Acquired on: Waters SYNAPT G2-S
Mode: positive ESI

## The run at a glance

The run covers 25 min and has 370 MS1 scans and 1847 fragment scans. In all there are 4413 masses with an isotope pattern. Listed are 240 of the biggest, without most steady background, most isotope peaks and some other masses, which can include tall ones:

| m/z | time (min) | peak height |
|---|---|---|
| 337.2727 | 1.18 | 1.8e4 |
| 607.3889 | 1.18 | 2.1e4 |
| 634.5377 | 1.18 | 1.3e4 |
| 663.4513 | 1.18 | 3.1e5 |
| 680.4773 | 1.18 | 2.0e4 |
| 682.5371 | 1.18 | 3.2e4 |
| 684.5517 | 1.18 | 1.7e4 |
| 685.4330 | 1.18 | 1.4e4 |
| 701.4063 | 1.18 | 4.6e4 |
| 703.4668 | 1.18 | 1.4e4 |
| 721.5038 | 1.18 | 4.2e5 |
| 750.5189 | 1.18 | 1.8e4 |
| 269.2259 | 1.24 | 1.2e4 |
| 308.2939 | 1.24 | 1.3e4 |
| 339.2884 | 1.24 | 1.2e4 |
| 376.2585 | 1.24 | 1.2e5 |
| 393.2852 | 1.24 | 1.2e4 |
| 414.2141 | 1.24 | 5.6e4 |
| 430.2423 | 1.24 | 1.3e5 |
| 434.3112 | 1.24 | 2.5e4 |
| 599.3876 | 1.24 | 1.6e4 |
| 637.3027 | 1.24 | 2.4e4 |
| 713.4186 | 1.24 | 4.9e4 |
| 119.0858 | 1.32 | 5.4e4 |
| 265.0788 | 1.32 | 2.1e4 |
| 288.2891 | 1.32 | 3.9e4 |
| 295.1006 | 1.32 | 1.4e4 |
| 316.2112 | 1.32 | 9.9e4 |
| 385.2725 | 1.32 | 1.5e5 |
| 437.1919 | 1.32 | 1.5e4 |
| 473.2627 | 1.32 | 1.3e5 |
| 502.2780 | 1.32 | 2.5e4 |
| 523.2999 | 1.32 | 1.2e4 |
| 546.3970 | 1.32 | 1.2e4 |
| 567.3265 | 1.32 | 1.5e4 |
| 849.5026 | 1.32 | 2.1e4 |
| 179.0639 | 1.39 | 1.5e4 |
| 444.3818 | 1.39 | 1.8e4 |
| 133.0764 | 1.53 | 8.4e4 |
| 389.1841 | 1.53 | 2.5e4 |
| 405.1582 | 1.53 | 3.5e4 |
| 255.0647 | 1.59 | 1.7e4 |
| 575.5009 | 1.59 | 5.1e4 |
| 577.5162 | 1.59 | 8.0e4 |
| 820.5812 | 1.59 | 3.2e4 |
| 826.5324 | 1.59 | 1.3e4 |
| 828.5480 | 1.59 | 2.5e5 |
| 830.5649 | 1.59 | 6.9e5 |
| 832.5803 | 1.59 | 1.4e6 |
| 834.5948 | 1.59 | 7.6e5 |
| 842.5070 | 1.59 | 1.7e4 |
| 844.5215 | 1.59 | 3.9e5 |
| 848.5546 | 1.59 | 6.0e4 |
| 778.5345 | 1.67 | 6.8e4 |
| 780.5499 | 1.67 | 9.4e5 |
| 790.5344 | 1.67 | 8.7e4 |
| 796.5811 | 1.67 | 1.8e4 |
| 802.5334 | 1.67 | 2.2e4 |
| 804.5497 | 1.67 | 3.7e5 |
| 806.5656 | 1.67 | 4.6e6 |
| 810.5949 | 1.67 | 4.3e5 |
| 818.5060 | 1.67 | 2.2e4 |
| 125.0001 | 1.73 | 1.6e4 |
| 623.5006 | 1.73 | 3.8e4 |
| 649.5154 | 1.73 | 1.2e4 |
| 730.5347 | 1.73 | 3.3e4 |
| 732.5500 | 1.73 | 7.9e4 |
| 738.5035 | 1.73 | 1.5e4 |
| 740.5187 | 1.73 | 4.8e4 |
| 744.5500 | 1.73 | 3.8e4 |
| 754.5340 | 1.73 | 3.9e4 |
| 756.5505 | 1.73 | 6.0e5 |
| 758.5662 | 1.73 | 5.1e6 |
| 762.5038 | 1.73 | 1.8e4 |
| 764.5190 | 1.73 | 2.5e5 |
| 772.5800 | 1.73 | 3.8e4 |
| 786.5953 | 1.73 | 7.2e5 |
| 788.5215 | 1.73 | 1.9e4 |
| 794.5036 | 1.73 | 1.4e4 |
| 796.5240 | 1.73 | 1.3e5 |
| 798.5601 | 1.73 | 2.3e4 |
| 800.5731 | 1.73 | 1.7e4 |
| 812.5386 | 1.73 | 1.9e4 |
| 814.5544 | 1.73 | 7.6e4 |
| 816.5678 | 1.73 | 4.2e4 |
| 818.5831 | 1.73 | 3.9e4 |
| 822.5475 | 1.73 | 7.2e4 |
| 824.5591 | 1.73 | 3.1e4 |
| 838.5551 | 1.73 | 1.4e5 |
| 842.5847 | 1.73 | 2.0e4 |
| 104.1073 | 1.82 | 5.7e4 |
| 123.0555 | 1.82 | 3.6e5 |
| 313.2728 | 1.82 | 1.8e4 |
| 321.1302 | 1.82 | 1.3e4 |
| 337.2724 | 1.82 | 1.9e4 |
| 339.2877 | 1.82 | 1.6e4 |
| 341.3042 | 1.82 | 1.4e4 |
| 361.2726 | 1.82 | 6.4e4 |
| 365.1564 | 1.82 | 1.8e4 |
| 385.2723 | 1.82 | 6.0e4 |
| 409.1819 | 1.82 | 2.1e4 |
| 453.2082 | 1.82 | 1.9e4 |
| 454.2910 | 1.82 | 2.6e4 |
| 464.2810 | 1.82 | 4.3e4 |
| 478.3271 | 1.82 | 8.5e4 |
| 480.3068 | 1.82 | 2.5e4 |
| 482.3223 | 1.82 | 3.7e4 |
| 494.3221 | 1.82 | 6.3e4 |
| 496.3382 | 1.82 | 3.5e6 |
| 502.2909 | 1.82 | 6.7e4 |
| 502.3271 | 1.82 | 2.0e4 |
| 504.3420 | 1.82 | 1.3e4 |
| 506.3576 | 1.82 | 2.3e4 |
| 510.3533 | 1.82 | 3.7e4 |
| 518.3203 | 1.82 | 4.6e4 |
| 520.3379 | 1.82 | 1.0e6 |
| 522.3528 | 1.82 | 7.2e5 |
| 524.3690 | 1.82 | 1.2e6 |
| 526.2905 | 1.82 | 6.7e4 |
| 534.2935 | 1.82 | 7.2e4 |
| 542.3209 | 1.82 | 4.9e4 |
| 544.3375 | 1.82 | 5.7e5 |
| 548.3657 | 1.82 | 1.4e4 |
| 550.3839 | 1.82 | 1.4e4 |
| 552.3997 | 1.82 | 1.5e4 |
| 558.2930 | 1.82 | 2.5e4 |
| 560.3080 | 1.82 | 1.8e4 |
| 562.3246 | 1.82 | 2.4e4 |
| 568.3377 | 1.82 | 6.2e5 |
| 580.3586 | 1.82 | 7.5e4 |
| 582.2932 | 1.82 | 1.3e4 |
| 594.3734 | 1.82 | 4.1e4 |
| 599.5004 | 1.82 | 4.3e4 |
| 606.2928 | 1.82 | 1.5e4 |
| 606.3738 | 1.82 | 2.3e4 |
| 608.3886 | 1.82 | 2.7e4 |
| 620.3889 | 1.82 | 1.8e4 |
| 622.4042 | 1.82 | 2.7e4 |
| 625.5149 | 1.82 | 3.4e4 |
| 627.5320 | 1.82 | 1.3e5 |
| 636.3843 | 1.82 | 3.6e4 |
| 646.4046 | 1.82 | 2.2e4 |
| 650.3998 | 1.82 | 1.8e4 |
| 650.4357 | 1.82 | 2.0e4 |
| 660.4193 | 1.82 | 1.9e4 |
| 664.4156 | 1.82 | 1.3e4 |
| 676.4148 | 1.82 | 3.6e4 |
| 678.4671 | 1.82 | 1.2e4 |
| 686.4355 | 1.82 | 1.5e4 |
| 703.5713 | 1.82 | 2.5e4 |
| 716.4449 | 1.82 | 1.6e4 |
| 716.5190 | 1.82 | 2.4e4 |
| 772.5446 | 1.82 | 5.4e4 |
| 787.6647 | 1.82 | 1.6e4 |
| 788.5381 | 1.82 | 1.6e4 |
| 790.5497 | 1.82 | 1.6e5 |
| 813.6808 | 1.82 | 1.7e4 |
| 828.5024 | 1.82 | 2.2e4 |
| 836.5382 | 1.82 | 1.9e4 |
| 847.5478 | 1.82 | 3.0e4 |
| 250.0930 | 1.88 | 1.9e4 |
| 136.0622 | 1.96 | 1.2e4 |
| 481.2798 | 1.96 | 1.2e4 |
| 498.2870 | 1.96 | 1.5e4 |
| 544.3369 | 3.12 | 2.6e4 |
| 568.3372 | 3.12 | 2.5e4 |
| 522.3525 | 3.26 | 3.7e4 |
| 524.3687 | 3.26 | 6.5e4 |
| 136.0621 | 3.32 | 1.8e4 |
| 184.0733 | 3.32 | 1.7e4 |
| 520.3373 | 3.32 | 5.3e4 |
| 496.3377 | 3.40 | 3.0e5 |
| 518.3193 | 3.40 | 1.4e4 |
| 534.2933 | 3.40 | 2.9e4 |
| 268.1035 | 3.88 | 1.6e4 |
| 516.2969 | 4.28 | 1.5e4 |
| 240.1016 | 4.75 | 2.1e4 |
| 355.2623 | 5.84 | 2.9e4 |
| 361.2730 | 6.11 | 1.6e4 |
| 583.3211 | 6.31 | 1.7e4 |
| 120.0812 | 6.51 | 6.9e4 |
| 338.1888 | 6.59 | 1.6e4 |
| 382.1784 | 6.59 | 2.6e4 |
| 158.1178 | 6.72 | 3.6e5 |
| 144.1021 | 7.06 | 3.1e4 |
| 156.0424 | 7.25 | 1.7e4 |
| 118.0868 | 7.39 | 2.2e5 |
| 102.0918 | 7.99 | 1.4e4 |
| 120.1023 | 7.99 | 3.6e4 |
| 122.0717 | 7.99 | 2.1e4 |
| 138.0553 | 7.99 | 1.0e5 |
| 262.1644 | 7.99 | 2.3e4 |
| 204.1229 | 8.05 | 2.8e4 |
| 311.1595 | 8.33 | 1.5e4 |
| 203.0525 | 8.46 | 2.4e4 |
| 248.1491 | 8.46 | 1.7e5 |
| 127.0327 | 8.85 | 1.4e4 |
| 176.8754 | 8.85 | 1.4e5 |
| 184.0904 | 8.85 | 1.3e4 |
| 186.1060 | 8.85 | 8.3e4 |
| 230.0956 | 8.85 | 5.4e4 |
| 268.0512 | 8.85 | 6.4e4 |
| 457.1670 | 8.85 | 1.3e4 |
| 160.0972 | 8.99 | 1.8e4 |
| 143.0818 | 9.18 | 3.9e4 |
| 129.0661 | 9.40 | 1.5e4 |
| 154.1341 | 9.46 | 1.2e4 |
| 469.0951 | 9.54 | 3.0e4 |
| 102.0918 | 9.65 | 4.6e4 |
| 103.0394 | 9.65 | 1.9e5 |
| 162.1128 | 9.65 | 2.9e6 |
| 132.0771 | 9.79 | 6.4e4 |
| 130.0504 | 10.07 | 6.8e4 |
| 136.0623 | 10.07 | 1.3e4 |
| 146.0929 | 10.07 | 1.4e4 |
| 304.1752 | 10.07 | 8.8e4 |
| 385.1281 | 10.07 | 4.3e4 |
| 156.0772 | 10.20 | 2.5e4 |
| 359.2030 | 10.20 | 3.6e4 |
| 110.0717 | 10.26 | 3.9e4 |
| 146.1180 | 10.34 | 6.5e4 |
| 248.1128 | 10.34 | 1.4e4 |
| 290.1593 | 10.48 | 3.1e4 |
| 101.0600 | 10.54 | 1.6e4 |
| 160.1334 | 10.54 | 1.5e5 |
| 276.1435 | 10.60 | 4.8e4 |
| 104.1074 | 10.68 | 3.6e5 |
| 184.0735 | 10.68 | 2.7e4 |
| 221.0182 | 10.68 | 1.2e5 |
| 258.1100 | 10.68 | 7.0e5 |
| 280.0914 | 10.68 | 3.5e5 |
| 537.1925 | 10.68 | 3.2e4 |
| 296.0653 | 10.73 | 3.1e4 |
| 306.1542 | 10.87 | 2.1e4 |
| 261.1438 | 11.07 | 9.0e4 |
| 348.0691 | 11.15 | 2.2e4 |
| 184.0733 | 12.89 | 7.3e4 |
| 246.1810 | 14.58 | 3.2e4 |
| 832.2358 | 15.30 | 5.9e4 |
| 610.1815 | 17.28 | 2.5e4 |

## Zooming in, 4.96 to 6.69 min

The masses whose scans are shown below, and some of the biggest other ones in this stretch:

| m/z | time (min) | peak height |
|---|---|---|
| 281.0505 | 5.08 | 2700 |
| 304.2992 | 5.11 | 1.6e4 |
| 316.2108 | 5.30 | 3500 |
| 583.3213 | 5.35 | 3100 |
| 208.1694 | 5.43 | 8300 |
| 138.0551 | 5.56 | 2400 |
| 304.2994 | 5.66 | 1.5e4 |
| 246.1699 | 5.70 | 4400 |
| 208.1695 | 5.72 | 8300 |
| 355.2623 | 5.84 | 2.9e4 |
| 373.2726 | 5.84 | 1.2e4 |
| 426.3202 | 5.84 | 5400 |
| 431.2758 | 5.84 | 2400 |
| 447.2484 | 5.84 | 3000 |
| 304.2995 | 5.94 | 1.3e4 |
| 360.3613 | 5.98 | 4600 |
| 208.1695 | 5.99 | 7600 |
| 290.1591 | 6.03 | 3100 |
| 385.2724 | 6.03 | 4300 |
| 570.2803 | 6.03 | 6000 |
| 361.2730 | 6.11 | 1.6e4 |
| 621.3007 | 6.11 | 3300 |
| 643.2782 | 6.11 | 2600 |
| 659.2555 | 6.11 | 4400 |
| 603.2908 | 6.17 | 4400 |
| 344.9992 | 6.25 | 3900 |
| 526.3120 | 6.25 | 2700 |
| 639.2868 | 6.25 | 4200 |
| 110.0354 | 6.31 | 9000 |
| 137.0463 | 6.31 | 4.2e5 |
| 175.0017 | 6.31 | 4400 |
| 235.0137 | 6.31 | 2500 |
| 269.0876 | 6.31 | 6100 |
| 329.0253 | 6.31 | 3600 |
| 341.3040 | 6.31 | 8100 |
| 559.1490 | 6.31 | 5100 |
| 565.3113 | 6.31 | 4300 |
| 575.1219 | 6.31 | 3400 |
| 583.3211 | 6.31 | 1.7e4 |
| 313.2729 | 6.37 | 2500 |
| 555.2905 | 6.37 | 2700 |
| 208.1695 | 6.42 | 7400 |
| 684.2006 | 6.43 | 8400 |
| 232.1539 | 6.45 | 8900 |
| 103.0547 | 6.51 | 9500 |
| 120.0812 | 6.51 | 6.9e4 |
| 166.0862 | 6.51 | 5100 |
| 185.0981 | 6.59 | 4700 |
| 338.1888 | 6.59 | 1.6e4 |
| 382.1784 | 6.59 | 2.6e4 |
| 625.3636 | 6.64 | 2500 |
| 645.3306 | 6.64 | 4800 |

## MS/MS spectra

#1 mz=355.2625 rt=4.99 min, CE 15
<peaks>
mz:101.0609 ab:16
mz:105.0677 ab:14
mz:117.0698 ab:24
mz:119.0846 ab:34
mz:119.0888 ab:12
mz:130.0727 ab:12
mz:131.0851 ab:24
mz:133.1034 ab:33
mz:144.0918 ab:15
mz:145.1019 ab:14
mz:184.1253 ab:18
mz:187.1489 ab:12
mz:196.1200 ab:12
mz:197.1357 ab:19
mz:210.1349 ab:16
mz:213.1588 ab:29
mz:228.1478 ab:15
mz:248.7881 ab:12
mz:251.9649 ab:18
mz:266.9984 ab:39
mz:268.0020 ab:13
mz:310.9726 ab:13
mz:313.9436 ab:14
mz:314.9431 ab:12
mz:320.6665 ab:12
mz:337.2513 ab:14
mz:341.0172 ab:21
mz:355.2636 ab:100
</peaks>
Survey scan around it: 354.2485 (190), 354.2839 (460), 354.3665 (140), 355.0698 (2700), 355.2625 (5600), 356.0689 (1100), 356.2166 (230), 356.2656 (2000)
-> Best ion formula, uncertain: C24H35O2+. Some main peaks are unassigned, so the spectrum may be mixed.

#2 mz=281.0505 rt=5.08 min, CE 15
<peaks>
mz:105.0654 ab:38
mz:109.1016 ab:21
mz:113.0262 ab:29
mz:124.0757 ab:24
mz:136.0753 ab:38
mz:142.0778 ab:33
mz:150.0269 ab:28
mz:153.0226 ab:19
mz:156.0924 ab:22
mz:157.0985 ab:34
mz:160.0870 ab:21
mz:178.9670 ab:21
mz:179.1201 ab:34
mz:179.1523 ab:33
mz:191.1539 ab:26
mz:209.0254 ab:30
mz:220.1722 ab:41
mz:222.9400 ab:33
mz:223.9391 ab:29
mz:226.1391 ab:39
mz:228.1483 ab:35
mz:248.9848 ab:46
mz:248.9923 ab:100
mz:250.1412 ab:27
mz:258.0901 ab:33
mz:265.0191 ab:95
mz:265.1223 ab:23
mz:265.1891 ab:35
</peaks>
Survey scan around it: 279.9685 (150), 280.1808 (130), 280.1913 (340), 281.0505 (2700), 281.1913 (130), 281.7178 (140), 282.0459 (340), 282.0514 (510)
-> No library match. Formula: undetermined.

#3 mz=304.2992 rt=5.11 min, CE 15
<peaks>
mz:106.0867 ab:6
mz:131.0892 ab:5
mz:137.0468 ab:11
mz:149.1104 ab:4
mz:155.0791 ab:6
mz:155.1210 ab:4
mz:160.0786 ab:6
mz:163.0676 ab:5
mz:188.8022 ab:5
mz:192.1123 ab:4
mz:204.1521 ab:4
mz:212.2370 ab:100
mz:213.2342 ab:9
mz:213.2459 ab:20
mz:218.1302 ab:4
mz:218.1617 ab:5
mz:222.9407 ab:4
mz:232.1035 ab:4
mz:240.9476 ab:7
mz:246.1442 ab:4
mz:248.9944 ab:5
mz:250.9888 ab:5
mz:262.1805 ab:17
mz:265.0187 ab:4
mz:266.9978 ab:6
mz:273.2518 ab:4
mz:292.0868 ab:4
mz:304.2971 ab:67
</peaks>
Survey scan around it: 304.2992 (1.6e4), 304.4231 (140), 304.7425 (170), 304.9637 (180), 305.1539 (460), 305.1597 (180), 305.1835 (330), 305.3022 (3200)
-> Tentatively Benzododecinium, CCCCCCCCCCCC[N+](C)(C)Cc1ccccc1 or a related isomer (C21H38N, [M]+). (p = 0.57). Likely class: Benzene and substituted derivatives.
Annotated peaks: 212.2370 C14H30N+ loss of C7H8; 304.2971 C21H38N+ precursor

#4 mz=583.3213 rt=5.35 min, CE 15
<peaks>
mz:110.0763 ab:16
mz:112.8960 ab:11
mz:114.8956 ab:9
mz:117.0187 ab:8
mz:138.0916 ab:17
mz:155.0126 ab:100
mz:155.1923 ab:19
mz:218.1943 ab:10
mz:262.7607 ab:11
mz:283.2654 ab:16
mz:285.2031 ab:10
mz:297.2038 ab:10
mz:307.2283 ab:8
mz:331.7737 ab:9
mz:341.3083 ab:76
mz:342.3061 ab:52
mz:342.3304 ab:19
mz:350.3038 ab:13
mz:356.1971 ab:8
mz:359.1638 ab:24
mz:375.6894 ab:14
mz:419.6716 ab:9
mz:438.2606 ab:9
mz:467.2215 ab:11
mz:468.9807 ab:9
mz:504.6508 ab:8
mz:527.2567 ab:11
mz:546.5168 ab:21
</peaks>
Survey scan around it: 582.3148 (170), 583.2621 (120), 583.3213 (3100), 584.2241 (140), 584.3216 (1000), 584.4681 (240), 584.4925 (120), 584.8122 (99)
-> Best ion formula, uncertain: C27H52O11P+. A better scan would help confirm this.

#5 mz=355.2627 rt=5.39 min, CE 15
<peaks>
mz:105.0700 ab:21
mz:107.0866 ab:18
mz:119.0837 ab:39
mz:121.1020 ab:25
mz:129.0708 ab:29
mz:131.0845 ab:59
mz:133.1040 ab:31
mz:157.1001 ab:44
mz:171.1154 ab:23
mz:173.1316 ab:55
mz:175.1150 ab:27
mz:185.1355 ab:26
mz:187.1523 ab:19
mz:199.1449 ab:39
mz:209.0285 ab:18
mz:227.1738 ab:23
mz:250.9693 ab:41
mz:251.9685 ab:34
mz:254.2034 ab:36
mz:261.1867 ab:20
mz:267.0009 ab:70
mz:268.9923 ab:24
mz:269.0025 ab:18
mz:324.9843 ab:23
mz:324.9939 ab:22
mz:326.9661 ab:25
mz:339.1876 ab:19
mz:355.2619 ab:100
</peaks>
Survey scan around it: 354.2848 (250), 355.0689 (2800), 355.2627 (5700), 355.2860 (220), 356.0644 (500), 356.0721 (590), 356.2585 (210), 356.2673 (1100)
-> Best ion formula, uncertain: C24H35O2+. Some main peaks are unassigned, so the spectrum may be mixed.

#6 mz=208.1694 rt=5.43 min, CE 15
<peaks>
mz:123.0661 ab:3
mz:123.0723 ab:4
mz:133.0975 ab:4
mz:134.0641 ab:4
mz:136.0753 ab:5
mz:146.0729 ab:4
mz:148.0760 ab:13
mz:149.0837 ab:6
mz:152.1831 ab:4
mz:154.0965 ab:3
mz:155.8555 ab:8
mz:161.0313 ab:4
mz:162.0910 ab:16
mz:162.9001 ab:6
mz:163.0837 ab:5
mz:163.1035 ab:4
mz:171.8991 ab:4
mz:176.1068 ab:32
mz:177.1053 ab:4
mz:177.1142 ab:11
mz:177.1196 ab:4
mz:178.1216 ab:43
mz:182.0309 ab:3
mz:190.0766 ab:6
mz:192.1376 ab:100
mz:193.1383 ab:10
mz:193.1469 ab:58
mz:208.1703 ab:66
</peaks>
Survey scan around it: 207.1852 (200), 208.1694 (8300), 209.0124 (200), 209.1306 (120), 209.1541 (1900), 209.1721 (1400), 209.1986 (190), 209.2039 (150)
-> Best ion formula, uncertain: C13H22NO+. (p = 0.57).
Chance of each structure for C13H21NO [M+H]+: 13% CC(C)(C)c1ccc(O)c(C(C)(C)C)n1 (in silico); 87% not listed
Annotated peaks: 136.0753 C8H10NO+ loss of C5H12; 178.1216 C11H16NO+ loss of C2H6; 192.1376 C12H18NO+ loss of CH4; 193.1469 C12H19NO+•; 208.1703 C13H22NO+ precursor

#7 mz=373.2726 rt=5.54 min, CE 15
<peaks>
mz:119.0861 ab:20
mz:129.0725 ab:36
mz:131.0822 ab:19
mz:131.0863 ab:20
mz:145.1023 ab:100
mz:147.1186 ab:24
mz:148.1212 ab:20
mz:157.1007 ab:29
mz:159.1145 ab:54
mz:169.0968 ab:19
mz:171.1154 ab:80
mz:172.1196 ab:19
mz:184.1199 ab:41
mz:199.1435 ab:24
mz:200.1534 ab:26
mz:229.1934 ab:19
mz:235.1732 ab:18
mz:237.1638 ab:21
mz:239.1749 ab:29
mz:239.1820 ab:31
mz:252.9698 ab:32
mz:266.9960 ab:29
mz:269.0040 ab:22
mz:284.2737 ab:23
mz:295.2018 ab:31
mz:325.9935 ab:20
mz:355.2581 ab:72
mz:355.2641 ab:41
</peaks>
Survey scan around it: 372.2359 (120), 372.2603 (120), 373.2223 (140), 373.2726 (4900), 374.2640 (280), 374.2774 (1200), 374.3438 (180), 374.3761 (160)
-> The ion is C24H37O3+. Some main peaks are unassigned, so the spectrum may be mixed.

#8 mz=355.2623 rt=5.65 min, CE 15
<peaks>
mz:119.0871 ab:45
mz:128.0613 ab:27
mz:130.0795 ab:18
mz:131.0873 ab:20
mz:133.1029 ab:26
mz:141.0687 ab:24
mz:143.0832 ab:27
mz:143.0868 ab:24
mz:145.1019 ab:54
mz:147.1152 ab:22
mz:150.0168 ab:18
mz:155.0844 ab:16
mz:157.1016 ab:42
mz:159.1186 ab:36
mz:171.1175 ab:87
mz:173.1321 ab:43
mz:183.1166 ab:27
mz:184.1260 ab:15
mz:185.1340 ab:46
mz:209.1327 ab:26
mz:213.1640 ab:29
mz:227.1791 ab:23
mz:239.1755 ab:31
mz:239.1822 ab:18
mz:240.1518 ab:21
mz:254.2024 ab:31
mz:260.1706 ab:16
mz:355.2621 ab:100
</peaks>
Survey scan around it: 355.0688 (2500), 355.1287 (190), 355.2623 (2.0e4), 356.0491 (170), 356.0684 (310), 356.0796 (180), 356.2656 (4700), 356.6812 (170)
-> The ion is C24H35O2+.

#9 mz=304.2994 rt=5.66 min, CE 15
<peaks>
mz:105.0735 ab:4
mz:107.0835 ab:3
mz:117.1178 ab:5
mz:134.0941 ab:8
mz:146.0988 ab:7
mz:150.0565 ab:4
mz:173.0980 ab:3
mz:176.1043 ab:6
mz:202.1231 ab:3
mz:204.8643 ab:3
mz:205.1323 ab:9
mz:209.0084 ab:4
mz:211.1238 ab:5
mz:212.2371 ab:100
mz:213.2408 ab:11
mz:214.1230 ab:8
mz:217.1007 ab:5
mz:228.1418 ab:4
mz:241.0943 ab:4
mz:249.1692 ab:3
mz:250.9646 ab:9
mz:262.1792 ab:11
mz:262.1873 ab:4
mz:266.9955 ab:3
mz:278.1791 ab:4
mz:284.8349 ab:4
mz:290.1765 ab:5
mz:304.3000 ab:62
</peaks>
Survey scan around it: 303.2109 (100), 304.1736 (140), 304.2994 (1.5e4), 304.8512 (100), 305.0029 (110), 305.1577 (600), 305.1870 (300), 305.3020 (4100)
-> Tentatively Benzododecinium, CCCCCCCCCCCC[N+](C)(C)Cc1ccccc1 or a related isomer (C21H38N, [M]+). (p = 0.57). Likely class: Benzene and substituted derivatives.
Annotated peaks: 212.2371 C14H30N+ loss of C7H8; 304.3000 C21H38N+ precursor

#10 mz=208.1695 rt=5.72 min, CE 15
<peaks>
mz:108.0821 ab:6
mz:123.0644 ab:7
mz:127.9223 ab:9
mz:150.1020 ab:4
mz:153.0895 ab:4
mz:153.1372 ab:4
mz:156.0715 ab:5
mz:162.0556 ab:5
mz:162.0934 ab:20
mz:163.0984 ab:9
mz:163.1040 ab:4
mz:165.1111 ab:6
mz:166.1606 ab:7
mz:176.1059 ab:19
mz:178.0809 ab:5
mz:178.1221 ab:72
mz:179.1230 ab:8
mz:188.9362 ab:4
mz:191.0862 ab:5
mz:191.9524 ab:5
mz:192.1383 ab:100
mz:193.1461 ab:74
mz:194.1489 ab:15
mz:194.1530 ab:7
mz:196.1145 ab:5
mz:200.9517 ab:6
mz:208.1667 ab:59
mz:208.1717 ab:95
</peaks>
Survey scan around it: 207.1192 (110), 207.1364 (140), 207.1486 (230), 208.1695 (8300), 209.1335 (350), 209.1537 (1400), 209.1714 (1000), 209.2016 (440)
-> Best ion formula, uncertain: C13H22NO+. (p = 0.57).
Chance of each structure for C13H21NO [M+H]+: 13% CC(C)(C)c1ccc(O)c(C(C)(C)C)n1 (in silico); 87% not listed
Annotated peaks: 108.0821 C7H10N+; 178.1221 C11H16NO+ loss of C2H6; 192.1383 C12H18NO+ loss of CH4; 193.1461 C12H19NO+•; 194.1530 C12H20NO+ loss of CH2; 208.1717 C13H22NO+ precursor

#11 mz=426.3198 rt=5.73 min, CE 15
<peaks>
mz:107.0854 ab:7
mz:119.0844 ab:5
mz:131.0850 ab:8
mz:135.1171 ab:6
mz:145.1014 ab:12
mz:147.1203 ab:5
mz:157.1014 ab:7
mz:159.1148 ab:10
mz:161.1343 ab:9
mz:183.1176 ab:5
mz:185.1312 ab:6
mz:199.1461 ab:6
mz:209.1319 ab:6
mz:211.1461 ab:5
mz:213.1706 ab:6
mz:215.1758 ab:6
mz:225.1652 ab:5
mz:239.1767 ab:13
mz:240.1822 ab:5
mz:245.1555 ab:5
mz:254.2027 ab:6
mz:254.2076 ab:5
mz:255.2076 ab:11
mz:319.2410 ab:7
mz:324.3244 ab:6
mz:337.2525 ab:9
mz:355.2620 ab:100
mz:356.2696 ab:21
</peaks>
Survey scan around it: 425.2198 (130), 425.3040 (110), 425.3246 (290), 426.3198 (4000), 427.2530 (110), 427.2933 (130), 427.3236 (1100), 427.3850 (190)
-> Formula C24H40O5, ion [M+NH4]+. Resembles cholic acid (CC(CCC(=O)O)C1CCC2C3C(O)CC4CC(O)CCC4(C)C3CC(O)C12C) but not peak for peak; possibly an isomer.
Annotated peaks: 107.0854 C8H11+; 131.0850 C10H11+; 135.1171 C10H15+; 145.1014 C11H13+; 157.1014 C12H13+; 183.1176 C14H15+; 209.1319 C16H17+; 337.2525 C24H33O+; 355.2620 C24H35O2+; 356.2696 C24H36O2+•

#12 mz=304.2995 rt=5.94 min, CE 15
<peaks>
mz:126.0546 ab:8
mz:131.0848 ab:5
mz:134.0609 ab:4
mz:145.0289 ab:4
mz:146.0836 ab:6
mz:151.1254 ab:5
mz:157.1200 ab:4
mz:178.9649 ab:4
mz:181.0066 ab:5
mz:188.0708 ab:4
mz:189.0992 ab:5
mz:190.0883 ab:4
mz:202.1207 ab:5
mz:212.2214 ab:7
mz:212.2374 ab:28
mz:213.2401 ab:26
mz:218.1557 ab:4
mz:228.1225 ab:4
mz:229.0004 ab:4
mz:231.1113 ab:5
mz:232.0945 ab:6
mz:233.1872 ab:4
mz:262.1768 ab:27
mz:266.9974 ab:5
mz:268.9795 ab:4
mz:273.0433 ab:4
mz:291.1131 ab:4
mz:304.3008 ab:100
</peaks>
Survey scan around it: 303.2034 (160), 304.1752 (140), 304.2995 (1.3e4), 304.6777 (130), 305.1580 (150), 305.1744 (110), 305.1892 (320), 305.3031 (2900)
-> Tentatively Benzododecinium, CCCCCCCCCCCC[N+](C)(C)Cc1ccccc1 or a related isomer (C21H38N, [M]+).

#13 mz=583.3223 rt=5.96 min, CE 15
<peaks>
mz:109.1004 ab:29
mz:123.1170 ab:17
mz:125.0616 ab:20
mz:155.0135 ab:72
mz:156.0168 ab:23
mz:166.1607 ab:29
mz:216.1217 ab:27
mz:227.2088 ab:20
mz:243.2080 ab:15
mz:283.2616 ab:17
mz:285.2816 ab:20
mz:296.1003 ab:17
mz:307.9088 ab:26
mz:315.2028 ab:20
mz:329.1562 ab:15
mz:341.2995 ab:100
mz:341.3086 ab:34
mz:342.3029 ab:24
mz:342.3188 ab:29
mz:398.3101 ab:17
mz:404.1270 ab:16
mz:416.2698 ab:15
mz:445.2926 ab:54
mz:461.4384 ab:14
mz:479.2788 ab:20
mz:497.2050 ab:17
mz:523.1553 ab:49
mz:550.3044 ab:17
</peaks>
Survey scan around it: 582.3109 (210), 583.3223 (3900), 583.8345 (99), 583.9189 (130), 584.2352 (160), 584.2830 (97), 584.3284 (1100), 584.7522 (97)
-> Best ion formula, uncertain: C27H52O11P+. A better scan would help confirm this.

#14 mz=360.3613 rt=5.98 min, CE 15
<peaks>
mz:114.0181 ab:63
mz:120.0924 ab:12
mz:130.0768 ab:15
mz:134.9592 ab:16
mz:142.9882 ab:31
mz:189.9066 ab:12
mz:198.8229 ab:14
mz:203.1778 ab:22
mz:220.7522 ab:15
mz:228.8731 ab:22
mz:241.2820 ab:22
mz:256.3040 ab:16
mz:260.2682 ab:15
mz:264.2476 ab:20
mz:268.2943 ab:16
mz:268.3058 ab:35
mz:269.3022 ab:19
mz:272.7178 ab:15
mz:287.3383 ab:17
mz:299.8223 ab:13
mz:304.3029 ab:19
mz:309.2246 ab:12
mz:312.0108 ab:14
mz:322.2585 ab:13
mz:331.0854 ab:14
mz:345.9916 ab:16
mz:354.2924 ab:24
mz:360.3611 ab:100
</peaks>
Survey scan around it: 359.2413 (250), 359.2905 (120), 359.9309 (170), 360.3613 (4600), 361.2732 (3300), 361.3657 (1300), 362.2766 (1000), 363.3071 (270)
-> Best ion formula, uncertain: C25H46N+. Some main peaks are unassigned, so the spectrum may be mixed.

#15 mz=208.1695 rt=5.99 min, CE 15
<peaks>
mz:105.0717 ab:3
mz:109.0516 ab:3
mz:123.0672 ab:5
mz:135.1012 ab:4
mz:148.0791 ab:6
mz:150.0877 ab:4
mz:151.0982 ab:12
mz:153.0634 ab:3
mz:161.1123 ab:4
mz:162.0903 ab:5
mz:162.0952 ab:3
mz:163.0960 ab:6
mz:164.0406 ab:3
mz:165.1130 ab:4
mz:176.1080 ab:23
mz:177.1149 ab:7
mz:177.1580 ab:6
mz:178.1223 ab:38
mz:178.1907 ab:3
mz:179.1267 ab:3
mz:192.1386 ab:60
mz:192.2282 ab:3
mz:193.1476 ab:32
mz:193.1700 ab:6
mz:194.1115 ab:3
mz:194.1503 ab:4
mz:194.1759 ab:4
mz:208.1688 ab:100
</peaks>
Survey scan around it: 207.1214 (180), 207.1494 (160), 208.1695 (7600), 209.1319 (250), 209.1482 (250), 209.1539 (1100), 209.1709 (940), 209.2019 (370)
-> Best ion formula, uncertain: C13H22NO+. A better scan would help confirm this. (p = 0.79).
Annotated peaks: 178.1223 C11H16NO+ loss of C2H6; 192.1386 C12H18NO+ loss of CH4; 193.1476 C12H19NO+•; 208.1688 C13H22NO+ precursor

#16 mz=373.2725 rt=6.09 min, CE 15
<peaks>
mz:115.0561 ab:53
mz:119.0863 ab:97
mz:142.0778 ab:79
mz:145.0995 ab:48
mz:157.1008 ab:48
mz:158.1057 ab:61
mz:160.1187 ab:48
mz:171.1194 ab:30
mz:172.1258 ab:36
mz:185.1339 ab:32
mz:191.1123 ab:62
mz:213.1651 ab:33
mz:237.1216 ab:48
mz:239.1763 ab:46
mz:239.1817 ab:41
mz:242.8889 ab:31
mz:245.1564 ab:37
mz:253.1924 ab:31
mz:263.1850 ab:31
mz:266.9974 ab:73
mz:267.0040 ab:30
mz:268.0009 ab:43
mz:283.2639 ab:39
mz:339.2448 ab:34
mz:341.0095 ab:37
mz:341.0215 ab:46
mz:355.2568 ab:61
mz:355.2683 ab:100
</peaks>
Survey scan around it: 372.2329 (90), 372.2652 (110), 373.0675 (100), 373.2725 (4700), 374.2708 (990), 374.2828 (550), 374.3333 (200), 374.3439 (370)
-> This mass peaks at the same time as that of scan 11, and together they fit one molecule, C24H40O5, as [M+NH4]+ there and [M+H-2H2O]+ here. The ion is then C24H37O3+.

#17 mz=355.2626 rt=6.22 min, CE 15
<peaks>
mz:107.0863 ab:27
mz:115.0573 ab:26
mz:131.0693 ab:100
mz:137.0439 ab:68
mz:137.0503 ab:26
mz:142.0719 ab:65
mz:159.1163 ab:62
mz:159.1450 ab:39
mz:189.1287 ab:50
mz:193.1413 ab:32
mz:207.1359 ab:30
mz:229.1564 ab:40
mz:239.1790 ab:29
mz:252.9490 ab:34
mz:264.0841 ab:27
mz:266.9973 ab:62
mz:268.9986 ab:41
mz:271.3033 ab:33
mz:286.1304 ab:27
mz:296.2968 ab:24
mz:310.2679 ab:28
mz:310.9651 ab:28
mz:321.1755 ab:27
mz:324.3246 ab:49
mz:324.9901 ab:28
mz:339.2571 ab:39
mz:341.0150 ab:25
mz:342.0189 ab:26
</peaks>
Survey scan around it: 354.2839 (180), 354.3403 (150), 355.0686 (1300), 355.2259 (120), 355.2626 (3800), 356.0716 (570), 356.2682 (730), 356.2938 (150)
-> Best ion formula, uncertain: C24H35O2+. A better scan would help confirm this. Some main peaks are unassigned, so the spectrum may be mixed.

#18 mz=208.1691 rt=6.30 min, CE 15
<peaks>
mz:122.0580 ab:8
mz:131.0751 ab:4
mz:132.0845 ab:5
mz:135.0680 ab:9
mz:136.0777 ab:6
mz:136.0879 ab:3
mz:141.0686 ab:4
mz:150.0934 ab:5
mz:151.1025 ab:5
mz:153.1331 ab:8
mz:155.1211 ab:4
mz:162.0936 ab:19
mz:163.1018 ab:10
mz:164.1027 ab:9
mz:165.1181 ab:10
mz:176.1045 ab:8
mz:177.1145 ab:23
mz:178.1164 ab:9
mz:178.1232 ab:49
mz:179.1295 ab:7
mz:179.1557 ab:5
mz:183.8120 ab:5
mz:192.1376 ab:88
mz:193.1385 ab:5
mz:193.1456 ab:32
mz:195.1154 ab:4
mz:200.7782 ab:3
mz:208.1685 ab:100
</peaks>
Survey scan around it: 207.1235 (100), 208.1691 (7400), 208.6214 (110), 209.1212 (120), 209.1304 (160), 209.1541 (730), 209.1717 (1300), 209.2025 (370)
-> Best ion formula, uncertain: C13H22NO+. (p = 0.57).
Chance of each structure for C13H21NO [M+H]+: 13% CC(C)(C)c1ccc(O)c(C(C)(C)C)n1 (in silico); 87% not listed
Annotated peaks: 178.1232 C11H16NO+ loss of C2H6; 192.1376 C12H18NO+ loss of CH4; 193.1456 C12H19NO+•; 208.1685 C13H22NO+ precursor

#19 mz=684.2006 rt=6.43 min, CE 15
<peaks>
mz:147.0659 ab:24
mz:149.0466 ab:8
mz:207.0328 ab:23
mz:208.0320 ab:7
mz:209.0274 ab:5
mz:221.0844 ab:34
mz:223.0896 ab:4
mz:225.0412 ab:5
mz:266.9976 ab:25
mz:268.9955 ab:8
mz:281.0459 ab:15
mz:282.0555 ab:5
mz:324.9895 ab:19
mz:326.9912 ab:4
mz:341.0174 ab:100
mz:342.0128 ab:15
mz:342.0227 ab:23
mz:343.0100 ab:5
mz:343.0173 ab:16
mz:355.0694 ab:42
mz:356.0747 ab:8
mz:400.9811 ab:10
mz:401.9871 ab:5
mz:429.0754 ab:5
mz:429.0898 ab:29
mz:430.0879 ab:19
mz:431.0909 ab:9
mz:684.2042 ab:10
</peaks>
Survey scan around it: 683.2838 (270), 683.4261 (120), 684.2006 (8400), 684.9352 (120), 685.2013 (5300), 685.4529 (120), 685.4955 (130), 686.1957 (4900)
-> Likely siloxane background ion. (p = 0.95)

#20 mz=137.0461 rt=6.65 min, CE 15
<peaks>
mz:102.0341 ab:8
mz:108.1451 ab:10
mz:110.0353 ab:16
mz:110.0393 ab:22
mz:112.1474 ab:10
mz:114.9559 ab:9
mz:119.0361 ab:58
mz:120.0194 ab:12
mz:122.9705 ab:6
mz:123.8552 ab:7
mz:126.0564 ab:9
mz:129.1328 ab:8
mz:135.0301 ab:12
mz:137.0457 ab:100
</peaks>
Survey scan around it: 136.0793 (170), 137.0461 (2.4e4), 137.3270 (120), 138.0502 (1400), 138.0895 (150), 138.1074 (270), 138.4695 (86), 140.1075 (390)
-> Ion C5H5N4O+, likely [M+H]+ of C5H4N4O; structure open.

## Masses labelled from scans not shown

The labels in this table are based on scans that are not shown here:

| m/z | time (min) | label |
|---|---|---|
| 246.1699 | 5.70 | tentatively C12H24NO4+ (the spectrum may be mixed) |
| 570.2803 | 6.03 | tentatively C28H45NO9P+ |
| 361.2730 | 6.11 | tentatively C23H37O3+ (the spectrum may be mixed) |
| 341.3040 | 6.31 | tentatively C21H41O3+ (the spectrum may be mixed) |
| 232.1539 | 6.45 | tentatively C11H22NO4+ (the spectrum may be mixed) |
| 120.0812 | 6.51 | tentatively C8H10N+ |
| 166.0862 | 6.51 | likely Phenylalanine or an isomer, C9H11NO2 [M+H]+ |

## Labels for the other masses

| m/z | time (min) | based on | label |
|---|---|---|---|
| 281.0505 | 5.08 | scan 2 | unknown |
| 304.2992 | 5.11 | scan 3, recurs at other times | tentatively Benzododecinium or an isomer, C21H38N [M]+, usually a lab contaminant (perhaps background, or a peak's tail) |
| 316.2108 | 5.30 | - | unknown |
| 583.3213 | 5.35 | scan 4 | tentatively C27H52O11P+ |
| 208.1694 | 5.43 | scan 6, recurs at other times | tentatively C13H22NO+ (perhaps background, or a peak's tail) |
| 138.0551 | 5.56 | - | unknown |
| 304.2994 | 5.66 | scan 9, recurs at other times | tentatively Benzododecinium or an isomer, C21H38N [M]+, usually a lab contaminant (perhaps background, or a peak's tail) |
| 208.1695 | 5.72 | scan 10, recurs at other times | tentatively C13H22NO+ (perhaps background, or a peak's tail) |
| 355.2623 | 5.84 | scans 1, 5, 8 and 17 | tentatively C24H35O2+ (the spectrum may be mixed) |
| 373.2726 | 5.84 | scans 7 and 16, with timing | probably [M+H-2H2O]+ of the molecule that gives 426.3202 (tentatively cholic acid or an isomer) |
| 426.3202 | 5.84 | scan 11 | tentatively cholic acid or an isomer, C24H40O5 [M+NH4]+ |
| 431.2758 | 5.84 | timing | probably [M+Na]+ of the molecule that gives 426.3202 (tentatively cholic acid or an isomer) |
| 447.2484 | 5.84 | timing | probably [M+K]+ of the molecule that gives 426.3202 (tentatively cholic acid or an isomer) |
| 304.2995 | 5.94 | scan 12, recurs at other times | tentatively Benzododecinium or an isomer, C21H38N [M]+, usually a lab contaminant (perhaps background, or a peak's tail) |
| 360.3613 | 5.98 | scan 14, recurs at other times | tentatively C25H46N+ (the spectrum may be mixed) (perhaps background, or a peak's tail) |
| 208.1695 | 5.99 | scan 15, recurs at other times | tentatively C13H22NO+ (perhaps background, or a peak's tail) |
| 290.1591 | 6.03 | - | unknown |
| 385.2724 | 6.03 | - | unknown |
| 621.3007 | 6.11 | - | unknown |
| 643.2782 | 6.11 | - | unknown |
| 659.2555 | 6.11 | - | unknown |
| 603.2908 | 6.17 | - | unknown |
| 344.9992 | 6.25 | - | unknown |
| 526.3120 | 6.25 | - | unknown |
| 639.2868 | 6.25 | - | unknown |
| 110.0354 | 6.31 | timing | probably an in-source fragment of the molecule that gives 137.0463 (C5H4N4O) |
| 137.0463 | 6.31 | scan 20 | probably C5H4N4O [M+H]+ |
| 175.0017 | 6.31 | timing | probably [M+K]+ of the molecule that gives 137.0463 (C5H4N4O) |
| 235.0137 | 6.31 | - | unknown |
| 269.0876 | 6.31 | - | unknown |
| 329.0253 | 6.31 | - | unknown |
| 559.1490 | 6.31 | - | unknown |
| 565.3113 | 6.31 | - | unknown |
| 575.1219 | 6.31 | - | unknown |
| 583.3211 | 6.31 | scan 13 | tentatively C27H52O11P+ |
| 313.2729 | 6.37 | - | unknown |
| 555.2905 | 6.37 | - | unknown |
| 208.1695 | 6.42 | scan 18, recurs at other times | tentatively C13H22NO+ (perhaps background, or a peak's tail) |
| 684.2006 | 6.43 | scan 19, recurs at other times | probably a siloxane background ion (perhaps background, or a peak's tail) |
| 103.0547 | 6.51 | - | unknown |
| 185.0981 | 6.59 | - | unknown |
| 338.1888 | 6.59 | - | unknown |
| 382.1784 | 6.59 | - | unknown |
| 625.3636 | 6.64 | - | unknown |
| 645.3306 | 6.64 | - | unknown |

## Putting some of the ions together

- At 5.84 min, 4 masses probably come from one molecule, tentatively cholic acid or an isomer (C24H40O5): 426.3202 [M+NH4]+, 431.2758 [M+Na]+, 447.2484 [M+K]+ and 373.2726 [M+H-2H2O]+.
- At 6.31 min, 3 masses probably come from one molecule, C5H4N4O: 137.0463 [M+H]+, 175.0017 [M+K]+ and 110.0354 fragment.